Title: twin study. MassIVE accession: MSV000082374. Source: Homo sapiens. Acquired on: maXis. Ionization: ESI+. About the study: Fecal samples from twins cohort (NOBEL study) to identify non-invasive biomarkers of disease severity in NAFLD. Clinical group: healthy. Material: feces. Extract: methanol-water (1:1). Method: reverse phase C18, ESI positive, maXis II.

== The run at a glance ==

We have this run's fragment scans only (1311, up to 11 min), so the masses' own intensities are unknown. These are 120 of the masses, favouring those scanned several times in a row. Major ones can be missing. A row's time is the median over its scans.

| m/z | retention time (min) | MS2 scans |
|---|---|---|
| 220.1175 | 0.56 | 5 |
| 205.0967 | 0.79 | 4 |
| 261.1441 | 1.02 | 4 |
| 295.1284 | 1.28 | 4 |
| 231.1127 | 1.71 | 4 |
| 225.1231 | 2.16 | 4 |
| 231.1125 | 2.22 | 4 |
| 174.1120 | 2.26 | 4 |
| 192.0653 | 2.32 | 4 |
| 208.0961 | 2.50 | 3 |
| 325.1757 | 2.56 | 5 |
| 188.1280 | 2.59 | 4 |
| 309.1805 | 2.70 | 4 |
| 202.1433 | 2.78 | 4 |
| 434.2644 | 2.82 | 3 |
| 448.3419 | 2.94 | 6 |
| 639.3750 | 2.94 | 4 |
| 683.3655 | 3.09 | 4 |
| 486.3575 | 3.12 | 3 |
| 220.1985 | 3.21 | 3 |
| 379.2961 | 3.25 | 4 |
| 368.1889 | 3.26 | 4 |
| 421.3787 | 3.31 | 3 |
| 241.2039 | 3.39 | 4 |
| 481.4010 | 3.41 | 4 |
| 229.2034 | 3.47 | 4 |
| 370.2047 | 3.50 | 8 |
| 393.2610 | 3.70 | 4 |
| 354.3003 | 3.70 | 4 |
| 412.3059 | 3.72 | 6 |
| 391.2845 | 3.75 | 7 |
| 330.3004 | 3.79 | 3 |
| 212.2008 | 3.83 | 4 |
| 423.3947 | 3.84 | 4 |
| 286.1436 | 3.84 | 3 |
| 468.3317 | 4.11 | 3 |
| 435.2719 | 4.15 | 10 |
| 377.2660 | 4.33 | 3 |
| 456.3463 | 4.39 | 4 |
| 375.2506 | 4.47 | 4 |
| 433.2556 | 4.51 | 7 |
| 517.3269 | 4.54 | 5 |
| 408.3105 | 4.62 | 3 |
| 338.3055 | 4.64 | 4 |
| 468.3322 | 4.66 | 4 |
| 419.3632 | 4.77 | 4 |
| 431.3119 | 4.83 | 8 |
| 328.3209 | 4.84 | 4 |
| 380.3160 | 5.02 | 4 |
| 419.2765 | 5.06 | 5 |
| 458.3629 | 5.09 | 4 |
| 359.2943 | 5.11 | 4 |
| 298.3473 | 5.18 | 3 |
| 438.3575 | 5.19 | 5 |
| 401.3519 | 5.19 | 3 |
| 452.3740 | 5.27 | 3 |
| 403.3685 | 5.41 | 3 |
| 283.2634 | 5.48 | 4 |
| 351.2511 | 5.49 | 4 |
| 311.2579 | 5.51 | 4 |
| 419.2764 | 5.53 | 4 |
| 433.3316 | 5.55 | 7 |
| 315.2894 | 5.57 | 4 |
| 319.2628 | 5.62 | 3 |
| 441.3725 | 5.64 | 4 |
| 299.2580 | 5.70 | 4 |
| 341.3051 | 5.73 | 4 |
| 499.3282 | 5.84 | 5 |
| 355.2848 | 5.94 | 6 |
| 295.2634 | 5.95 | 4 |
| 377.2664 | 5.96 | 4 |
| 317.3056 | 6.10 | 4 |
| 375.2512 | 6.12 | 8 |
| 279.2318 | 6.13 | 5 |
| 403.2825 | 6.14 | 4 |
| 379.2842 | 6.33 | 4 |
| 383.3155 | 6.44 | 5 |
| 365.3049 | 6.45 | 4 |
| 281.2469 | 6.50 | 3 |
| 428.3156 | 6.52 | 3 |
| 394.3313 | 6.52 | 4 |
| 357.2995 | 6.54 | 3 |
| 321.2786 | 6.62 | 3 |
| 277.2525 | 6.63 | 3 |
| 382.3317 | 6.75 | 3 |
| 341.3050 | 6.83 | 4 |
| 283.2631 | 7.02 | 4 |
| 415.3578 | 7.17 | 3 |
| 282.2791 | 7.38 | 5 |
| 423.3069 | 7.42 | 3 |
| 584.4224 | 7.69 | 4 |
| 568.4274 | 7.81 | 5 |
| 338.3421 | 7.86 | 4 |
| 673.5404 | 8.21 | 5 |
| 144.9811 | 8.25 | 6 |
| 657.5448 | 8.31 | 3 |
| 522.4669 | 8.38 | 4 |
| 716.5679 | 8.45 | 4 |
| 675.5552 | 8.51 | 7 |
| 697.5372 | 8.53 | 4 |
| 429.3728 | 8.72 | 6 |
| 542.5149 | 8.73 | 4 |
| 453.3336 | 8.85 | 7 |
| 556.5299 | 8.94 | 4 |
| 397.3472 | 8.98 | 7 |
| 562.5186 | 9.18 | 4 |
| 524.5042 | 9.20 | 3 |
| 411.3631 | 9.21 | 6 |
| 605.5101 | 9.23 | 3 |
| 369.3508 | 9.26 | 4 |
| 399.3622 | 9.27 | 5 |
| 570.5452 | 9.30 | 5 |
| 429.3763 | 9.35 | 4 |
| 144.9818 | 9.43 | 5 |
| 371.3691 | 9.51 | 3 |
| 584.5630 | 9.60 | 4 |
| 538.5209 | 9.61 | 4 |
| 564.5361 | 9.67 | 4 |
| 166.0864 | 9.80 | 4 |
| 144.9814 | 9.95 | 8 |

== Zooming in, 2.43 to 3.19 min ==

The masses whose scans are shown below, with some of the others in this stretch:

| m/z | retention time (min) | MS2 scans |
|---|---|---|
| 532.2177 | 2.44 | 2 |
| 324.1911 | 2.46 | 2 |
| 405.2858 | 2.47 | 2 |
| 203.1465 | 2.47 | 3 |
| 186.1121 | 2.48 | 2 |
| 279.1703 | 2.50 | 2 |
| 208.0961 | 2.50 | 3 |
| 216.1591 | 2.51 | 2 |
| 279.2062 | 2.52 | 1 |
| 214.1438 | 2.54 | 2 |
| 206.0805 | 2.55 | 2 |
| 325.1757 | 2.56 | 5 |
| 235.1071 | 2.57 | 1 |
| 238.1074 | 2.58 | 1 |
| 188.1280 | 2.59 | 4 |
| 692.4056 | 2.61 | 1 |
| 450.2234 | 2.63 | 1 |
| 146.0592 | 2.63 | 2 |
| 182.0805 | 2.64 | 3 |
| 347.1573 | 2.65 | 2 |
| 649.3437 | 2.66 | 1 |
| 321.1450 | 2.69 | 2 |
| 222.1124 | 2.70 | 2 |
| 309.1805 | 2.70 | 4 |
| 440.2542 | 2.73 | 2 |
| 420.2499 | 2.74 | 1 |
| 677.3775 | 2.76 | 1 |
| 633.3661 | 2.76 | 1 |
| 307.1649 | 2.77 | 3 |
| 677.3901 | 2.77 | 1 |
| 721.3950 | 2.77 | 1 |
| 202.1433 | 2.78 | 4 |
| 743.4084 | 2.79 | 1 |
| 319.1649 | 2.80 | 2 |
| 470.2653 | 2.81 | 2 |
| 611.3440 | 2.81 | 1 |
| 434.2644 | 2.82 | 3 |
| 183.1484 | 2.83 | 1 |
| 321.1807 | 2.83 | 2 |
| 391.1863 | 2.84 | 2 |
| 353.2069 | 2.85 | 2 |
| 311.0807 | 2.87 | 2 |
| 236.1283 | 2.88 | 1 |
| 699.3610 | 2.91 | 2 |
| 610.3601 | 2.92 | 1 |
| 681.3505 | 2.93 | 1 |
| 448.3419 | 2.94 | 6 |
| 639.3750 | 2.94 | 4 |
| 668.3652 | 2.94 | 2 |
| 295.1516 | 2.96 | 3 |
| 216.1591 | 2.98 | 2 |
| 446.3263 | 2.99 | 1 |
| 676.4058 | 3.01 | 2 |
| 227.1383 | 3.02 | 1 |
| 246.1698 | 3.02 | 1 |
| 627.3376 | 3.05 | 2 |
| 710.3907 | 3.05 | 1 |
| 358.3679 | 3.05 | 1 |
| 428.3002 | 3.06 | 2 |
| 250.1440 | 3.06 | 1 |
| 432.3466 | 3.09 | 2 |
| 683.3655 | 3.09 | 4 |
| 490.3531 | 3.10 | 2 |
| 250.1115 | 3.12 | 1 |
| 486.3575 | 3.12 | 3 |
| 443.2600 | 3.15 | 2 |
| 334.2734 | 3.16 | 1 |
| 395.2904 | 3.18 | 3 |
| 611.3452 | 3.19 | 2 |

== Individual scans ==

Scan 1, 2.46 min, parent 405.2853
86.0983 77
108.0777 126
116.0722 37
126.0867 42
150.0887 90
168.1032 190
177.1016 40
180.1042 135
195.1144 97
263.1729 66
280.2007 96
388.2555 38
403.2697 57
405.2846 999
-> Neutral losses: NH3 to 388.2555. No confident formula. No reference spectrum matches.

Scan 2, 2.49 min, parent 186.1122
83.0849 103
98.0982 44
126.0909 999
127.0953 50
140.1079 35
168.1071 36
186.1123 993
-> C9H16NO3+; most likely C9H15NO3 as [M+H]+. No structure assigned. This scan alone may not settle the call.
Fragment ions: 83.0849 C6H11+; 126.0909 C7H12NO+; 186.1123 C9H16NO3+ precursor

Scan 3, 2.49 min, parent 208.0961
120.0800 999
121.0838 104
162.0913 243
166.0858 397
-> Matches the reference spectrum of N-acetylphenylalanine. Formula C11H13NO3, ion [M+H]+, structure CC(=O)NC(Cc1ccccc1)C(=O)O. Class: Organic acids and derivatives / Carboxylic acids and derivatives.
Fragment ions: 120.0800 C8H10N+ phenylalanine immonium; 162.0913 C10H12NO+; 166.0858 C9H12NO2+

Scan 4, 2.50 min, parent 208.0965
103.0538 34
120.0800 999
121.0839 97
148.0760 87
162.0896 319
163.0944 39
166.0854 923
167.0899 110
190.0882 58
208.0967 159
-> Level 2: N-acetylphenylalanine | C11H13NO3 | [M+H]+ | CC(=O)NC(Cc1ccccc1)C(=O)O. (Carboxylic acids and derivatives).
Fragment ions: 103.0538 C8H7+; 120.0800 C8H10N+ phenylalanine immonium; 162.0896 C10H12NO+; 166.0854 C9H12NO2+; 208.0967 C11H14NO3+ precursor

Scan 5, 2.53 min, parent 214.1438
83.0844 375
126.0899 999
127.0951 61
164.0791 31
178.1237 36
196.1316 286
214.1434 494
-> Ion formula C11H20NO3+; adduct and structure open.
Fragment ions: 83.0844 C6H11+; 126.0899 C7H12NO+; 196.1316 C11H18NO2+; 214.1434 C11H20NO3+ precursor

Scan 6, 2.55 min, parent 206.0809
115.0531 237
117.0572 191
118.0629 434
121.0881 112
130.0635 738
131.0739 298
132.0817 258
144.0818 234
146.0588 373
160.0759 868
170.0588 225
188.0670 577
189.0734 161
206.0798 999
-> Tentative composition C11H12NO3+. This ion alone may not settle the call.
Fragment ions: 115.0531 C9H7+; 117.0572 C8H7N+•; 121.0881 C8H11N+•; 130.0635 C9H8N+; 146.0588 C9H8NO+; 160.0759 C10H10NO+; 170.0588 C11H8NO+; 206.0798 C11H12NO3+ precursor

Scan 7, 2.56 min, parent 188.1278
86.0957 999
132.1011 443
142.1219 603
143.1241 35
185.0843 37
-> C9H18NO3+; most likely C9H17NO3 as [M+H]+. No structure assigned. Class: Carboxylic acids and derivatives.
Structure candidates for C9H17NO3 [M+H]+, most likely first: 4-methyl-2-(propanoylamino)pentanoic acid, CCC(=O)NC(CC(C)C)C(=O)O (21%); none of these (79%)
Fragment ions: 86.0957 C5H12N+; 132.1011 C6H14NO2+; 142.1219 C8H16NO+

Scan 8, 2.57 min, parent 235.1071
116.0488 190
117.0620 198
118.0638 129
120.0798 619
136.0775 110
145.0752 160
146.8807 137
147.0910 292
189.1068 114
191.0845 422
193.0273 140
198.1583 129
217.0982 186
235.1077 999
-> C12H15N2O3+; most likely C12H14N2O3 as [M+H]+. No structure assigned.

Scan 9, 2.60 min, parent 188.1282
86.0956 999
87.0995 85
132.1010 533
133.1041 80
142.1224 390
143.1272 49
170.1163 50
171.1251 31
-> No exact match. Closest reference: N-acetyl-l-leucine, CC(=O)NC(CC(C)C)C(=O)O ([M+H]+ 174.1125), shifted by +14.0157 (+CH2). Formula C9H17NO3, [M+H]+. Most simply one more CH2 (methylated form or homolog), position undetermined.
Fragment ions: 86.0956 C5H12N+; 132.1010 C6H14NO2+; 142.1224 C8H16NO+; 170.1163 C9H16NO2+

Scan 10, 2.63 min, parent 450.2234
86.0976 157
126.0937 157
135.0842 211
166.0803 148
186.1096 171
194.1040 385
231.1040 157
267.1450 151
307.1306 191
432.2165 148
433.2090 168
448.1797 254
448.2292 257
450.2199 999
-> No confident formula. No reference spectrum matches.

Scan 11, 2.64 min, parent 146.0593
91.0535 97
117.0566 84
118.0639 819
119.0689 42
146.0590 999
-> Ion formula C9H8NO+; adduct and structure open.
Fragment ions: 91.0535 C7H7+; 117.0566 C8H7N+•; 118.0639 C8H8N+; 146.0590 C9H8NO+ precursor

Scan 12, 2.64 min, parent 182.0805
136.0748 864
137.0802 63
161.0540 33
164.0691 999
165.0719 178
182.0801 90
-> C9H12NO3+; most likely C9H11NO3 as [M+H]+. No structure assigned.
Fragment ions: 136.0748 C8H10NO+; 164.0691 C9H10NO2+; 182.0801 C9H12NO3+ precursor

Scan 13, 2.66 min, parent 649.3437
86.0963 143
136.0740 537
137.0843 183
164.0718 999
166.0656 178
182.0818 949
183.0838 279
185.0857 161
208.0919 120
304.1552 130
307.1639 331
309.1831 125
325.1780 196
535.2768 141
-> Fragments with one fitting formula: 86.0963 C5H12N+. No confident formula. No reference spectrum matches.

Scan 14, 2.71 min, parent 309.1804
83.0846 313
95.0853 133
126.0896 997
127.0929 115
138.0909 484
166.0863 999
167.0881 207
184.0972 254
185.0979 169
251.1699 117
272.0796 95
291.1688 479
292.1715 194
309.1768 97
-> Ion formula C16H25N2O4+; adduct and structure open.
Fragment ions: 83.0846 C6H11+; 95.0853 C7H11+; 126.0896 C7H12NO+; 138.0909 C8H12NO+; 166.0863 C9H12NO2+; 184.0972 C9H14NO3+; 291.1688 C16H23N2O3+; 309.1768 C16H25N2O4+ precursor

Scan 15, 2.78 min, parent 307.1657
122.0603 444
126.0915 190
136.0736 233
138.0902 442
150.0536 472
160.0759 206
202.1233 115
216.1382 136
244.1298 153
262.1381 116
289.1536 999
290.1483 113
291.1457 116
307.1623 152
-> Ion formula C16H23N2O4+; adduct and structure open.
Fragment ions: 122.0603 C7H8NO+; 126.0915 C7H12NO+; 138.0902 C8H12NO+; 150.0536 C8H8NO2+; 160.0759 C10H10NO+; 216.1382 C14H18NO+; 289.1536 C16H21N2O3+; 291.1457 C16H21NO4+•; 307.1623 C16H23N2O4+ precursor

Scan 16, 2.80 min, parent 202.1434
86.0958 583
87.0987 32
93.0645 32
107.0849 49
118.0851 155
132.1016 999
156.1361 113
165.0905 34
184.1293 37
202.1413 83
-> C10H20NO3+; most likely C10H19NO3 as [M+H]+. No structure assigned. Class: Carboxylic acids and derivatives.
Fragment ions: 86.0958 C5H12N+; 107.0849 C8H11+; 118.0851 C5H12NO2+; 132.1016 C6H14NO2+; 202.1413 C10H20NO3+ precursor

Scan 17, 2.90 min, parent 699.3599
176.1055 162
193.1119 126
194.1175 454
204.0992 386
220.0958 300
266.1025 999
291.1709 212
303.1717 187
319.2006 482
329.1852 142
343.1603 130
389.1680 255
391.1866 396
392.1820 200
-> No confident formula. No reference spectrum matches.

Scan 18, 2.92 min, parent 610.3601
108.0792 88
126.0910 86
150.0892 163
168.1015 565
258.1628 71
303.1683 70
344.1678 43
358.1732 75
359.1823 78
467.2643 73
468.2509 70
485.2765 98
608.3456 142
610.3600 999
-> C33H48N5O6+; most likely C33H44N4O6 as [M+NH4]+. No structure assigned. Class: Tetrapyrroles and derivatives. This scan alone may not settle the call.
Structure candidates for C33H44N4O6 [M+NH4]+, most likely first: Urobilinogen, CCC1=C(C)C(Cc2[nH]c(Cc3[nH]c(CC4NC(=O)C(C)=C4CC)c(C)c3CCC(=O)O)c(CCC(=O)O)c2C)NC1=O (38%); none of these (62%)
Fragment ions: 108.0792 C7H10N+; 126.0910 C7H12NO+; 168.1015 C9H14NO2+; 303.1683 C17H23N2O3+; 358.1732 C19H24N3O4+; 468.2509 C31H34NO3+; 610.3600 C33H48N5O6+ precursor

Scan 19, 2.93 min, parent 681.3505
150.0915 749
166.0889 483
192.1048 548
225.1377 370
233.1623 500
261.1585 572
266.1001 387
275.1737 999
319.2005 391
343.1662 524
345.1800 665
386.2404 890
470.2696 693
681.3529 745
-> Fragments with one fitting formula: 150.0915 C9H12NO+. No confident formula. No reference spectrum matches.

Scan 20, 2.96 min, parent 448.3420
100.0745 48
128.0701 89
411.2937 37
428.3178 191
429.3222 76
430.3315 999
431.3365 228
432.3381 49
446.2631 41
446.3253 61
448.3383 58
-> Ion formula C27H46NO4+; adduct and structure open. Class: Steroids and steroid derivatives.
Fragment ions: 100.0745 C5H10NO+; 128.0701 C6H10NO2+; 430.3315 C27H44NO3+; 448.3383 C27H46NO4+ precursor

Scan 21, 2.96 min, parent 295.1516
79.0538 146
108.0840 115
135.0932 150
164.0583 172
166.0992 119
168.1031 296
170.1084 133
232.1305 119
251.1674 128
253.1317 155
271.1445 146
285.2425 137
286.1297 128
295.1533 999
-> Fragments with one fitting formula: 79.0538 C6H7+. No confident formula. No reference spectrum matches.

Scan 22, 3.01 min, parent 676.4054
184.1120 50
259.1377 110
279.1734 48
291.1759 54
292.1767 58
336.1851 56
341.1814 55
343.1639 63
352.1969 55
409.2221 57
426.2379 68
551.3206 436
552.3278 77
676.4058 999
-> No confident formula. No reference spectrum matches.

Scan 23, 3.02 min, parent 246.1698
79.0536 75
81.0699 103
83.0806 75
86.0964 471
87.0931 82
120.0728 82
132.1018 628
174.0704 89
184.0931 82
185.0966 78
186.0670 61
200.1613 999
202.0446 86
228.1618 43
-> Tentative composition C12H24NO4+. This ion alone may not settle the call.
Fragment ions: 79.0536 C6H7+; 81.0699 C6H9+

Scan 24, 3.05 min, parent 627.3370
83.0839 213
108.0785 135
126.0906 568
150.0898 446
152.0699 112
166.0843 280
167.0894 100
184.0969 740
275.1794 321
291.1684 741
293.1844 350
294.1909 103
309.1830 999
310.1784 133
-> Ranked ion formulas (unconfirmed): C33H47N4O8+ 0.13. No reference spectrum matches.

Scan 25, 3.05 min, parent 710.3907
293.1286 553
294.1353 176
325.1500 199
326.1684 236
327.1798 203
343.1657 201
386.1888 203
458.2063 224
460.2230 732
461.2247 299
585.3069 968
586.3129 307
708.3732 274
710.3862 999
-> No confident formula. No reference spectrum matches.

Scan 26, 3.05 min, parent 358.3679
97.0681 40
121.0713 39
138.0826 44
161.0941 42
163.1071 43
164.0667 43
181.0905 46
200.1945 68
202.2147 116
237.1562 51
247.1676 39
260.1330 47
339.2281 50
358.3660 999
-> Tentative composition C22H48NO2+.

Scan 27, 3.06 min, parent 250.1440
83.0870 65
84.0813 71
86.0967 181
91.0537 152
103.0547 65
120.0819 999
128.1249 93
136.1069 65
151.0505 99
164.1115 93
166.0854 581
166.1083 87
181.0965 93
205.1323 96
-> Ion formula C14H20NO3+; adduct and structure open.

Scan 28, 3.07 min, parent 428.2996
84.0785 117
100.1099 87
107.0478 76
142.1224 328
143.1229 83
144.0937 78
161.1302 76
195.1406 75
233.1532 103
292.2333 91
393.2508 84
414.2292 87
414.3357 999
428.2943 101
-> No confident formula. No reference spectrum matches.

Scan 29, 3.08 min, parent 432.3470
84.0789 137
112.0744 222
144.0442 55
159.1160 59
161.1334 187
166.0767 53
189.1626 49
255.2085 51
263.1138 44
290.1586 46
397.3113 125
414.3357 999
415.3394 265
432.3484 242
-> C27H46NO3+; most likely C27H45NO3 as [M+H]+. No structure assigned. Class: Steroids and steroid derivatives.
Structure candidates for C27H45NO3 [M+H]+, most likely first: CC1CNC2C(C)C3C(CC4C5CCC6CC(O)CCC6(C)C5CCC43C)OC2(O)C1 (35%); CC1CNC2(CC1O)OC1CC3C4CCC5CC(O)CCC5(C)C4CCC3(C)C1C2C (6%); Peimine, CC1CCC2N(C1)CC1C3CC4C(CC(O)C5CC(O)CCC54C)C3CCC1C2(C)O (3%); none of these (56%)
Fragment ions: 112.0744 C6H10NO+; 144.0442 C9H6NO+; 159.1160 C12H15+; 189.1626 C14H21+; 255.2085 C19H27+; 397.3113 C27H41O2+; 414.3357 C27H44NO2+; 432.3484 C27H46NO3+ precursor

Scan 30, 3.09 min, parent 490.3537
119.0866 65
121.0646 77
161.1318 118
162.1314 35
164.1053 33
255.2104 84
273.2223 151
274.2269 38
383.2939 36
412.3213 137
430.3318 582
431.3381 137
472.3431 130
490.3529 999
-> C29H48NO5+; most likely C29H47NO5 as [M+H]+. No structure assigned. Class: Steroids and steroid derivatives.
Structure candidates for C29H47NO5 [M+H]+, most likely first: CC(=O)OC1CC(CO)CNC12OC1CC3C4CCC5CC(O)CCC5(C)C4CCC3(C)C1C2C (in silico) (15%); CC(=O)OC1CCC2(C)C(CCC3C2CCC2(C)C3CC3OC4(NCC(CO)CC4O)C(C)C32)C1 (in silico) (3%); none of these (82%)
Fragment ions: 121.0646 C8H9O+; 161.1318 C12H17+; 164.1053 C10H14NO+; 255.2104 C19H27+; 383.2939 C26H39O2+; 412.3213 C27H42NO2+; 430.3318 C27H44NO3+; 472.3431 C29H46NO4+; 490.3529 C29H48NO5+ precursor

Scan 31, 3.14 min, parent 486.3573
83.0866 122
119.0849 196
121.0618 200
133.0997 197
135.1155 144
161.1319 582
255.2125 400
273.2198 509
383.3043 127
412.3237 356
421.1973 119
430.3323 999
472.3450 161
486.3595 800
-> Tentative composition C30H48NO4+.
Fragment ions: 119.0849 C9H11+; 133.0997 C10H13+; 135.1155 C10H15+; 161.1319 C12H17+; 273.2198 C19H29O+; 430.3323 C27H44NO3+; 486.3595 C30H48NO4+ precursor

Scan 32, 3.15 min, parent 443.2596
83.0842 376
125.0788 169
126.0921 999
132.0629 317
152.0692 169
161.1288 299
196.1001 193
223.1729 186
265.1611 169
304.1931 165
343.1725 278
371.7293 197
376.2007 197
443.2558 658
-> Fragments with one fitting formula: 83.0842 C6H11+. No confident formula. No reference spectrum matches.

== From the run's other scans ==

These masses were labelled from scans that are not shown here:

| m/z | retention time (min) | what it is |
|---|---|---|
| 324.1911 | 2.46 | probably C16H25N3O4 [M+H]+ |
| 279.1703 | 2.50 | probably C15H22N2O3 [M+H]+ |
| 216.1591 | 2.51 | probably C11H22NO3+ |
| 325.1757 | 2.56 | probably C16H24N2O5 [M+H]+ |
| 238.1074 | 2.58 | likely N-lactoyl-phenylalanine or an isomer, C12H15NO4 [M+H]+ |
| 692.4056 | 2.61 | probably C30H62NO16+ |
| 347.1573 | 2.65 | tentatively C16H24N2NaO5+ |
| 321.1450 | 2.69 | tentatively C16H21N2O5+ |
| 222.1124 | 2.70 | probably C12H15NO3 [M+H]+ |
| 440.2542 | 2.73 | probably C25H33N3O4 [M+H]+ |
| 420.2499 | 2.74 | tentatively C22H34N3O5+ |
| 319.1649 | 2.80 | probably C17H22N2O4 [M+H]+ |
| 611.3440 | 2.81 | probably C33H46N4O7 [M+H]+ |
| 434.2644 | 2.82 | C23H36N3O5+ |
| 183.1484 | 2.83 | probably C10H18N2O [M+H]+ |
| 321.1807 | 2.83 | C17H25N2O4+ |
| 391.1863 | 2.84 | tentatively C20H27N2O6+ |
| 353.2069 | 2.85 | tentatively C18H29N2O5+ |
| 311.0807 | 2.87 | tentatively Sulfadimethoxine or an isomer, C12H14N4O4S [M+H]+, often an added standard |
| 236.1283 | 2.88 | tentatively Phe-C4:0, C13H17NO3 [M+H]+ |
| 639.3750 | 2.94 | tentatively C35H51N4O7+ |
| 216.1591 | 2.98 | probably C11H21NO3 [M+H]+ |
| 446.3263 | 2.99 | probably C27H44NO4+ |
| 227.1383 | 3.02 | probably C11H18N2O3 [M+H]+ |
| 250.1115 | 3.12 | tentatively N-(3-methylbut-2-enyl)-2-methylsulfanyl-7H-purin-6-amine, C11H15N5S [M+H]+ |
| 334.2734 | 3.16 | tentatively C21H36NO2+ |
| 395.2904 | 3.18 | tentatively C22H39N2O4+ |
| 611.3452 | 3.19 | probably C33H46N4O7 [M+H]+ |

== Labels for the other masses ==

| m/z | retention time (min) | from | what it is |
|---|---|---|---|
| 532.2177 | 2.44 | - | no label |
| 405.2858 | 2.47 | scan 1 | no label |
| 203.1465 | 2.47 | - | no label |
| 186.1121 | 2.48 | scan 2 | probably C9H15NO3 [M+H]+ |
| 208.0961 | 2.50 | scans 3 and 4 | putatively N-acetylphenylalanine, C11H13NO3 [M+H]+ |
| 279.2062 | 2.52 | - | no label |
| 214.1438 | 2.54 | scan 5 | C11H20NO3+ |
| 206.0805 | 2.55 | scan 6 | tentatively C11H12NO3+ |
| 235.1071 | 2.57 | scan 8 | probably C12H14N2O3 [M+H]+ |
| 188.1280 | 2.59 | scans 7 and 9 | probably C9H17NO3 [M+H]+ |
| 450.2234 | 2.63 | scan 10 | no label |
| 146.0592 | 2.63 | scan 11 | C9H8NO+ |
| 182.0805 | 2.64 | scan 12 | probably C9H11NO3 [M+H]+ |
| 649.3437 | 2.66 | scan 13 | no label |
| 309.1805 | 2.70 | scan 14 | C16H25N2O4+ |
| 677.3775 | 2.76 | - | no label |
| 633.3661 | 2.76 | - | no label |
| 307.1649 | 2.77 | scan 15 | C16H23N2O4+ |
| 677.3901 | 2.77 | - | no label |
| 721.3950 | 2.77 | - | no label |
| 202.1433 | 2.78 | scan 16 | probably C10H19NO3 [M+H]+ |
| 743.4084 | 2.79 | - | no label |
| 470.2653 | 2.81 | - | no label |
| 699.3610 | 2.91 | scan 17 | no label |
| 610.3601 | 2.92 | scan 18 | probably C33H44N4O6 [M+NH4]+ |
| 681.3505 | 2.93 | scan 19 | no label |
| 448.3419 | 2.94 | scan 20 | C27H46NO4+ |
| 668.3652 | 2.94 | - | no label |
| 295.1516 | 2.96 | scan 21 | no label |
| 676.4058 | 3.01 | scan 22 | no label |
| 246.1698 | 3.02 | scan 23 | tentatively C12H24NO4+ |
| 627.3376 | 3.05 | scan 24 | no label |
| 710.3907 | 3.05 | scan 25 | no label |
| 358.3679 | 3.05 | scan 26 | tentatively C22H48NO2+ |
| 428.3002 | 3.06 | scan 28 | no label |
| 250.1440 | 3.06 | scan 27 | probably C14H20NO3+ |
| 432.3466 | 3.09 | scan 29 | probably C27H45NO3 [M+H]+ |
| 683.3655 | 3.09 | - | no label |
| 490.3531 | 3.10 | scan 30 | probably C29H47NO5 [M+H]+ |
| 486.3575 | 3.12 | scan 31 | tentatively C30H48NO4+ |
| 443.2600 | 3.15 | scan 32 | no label |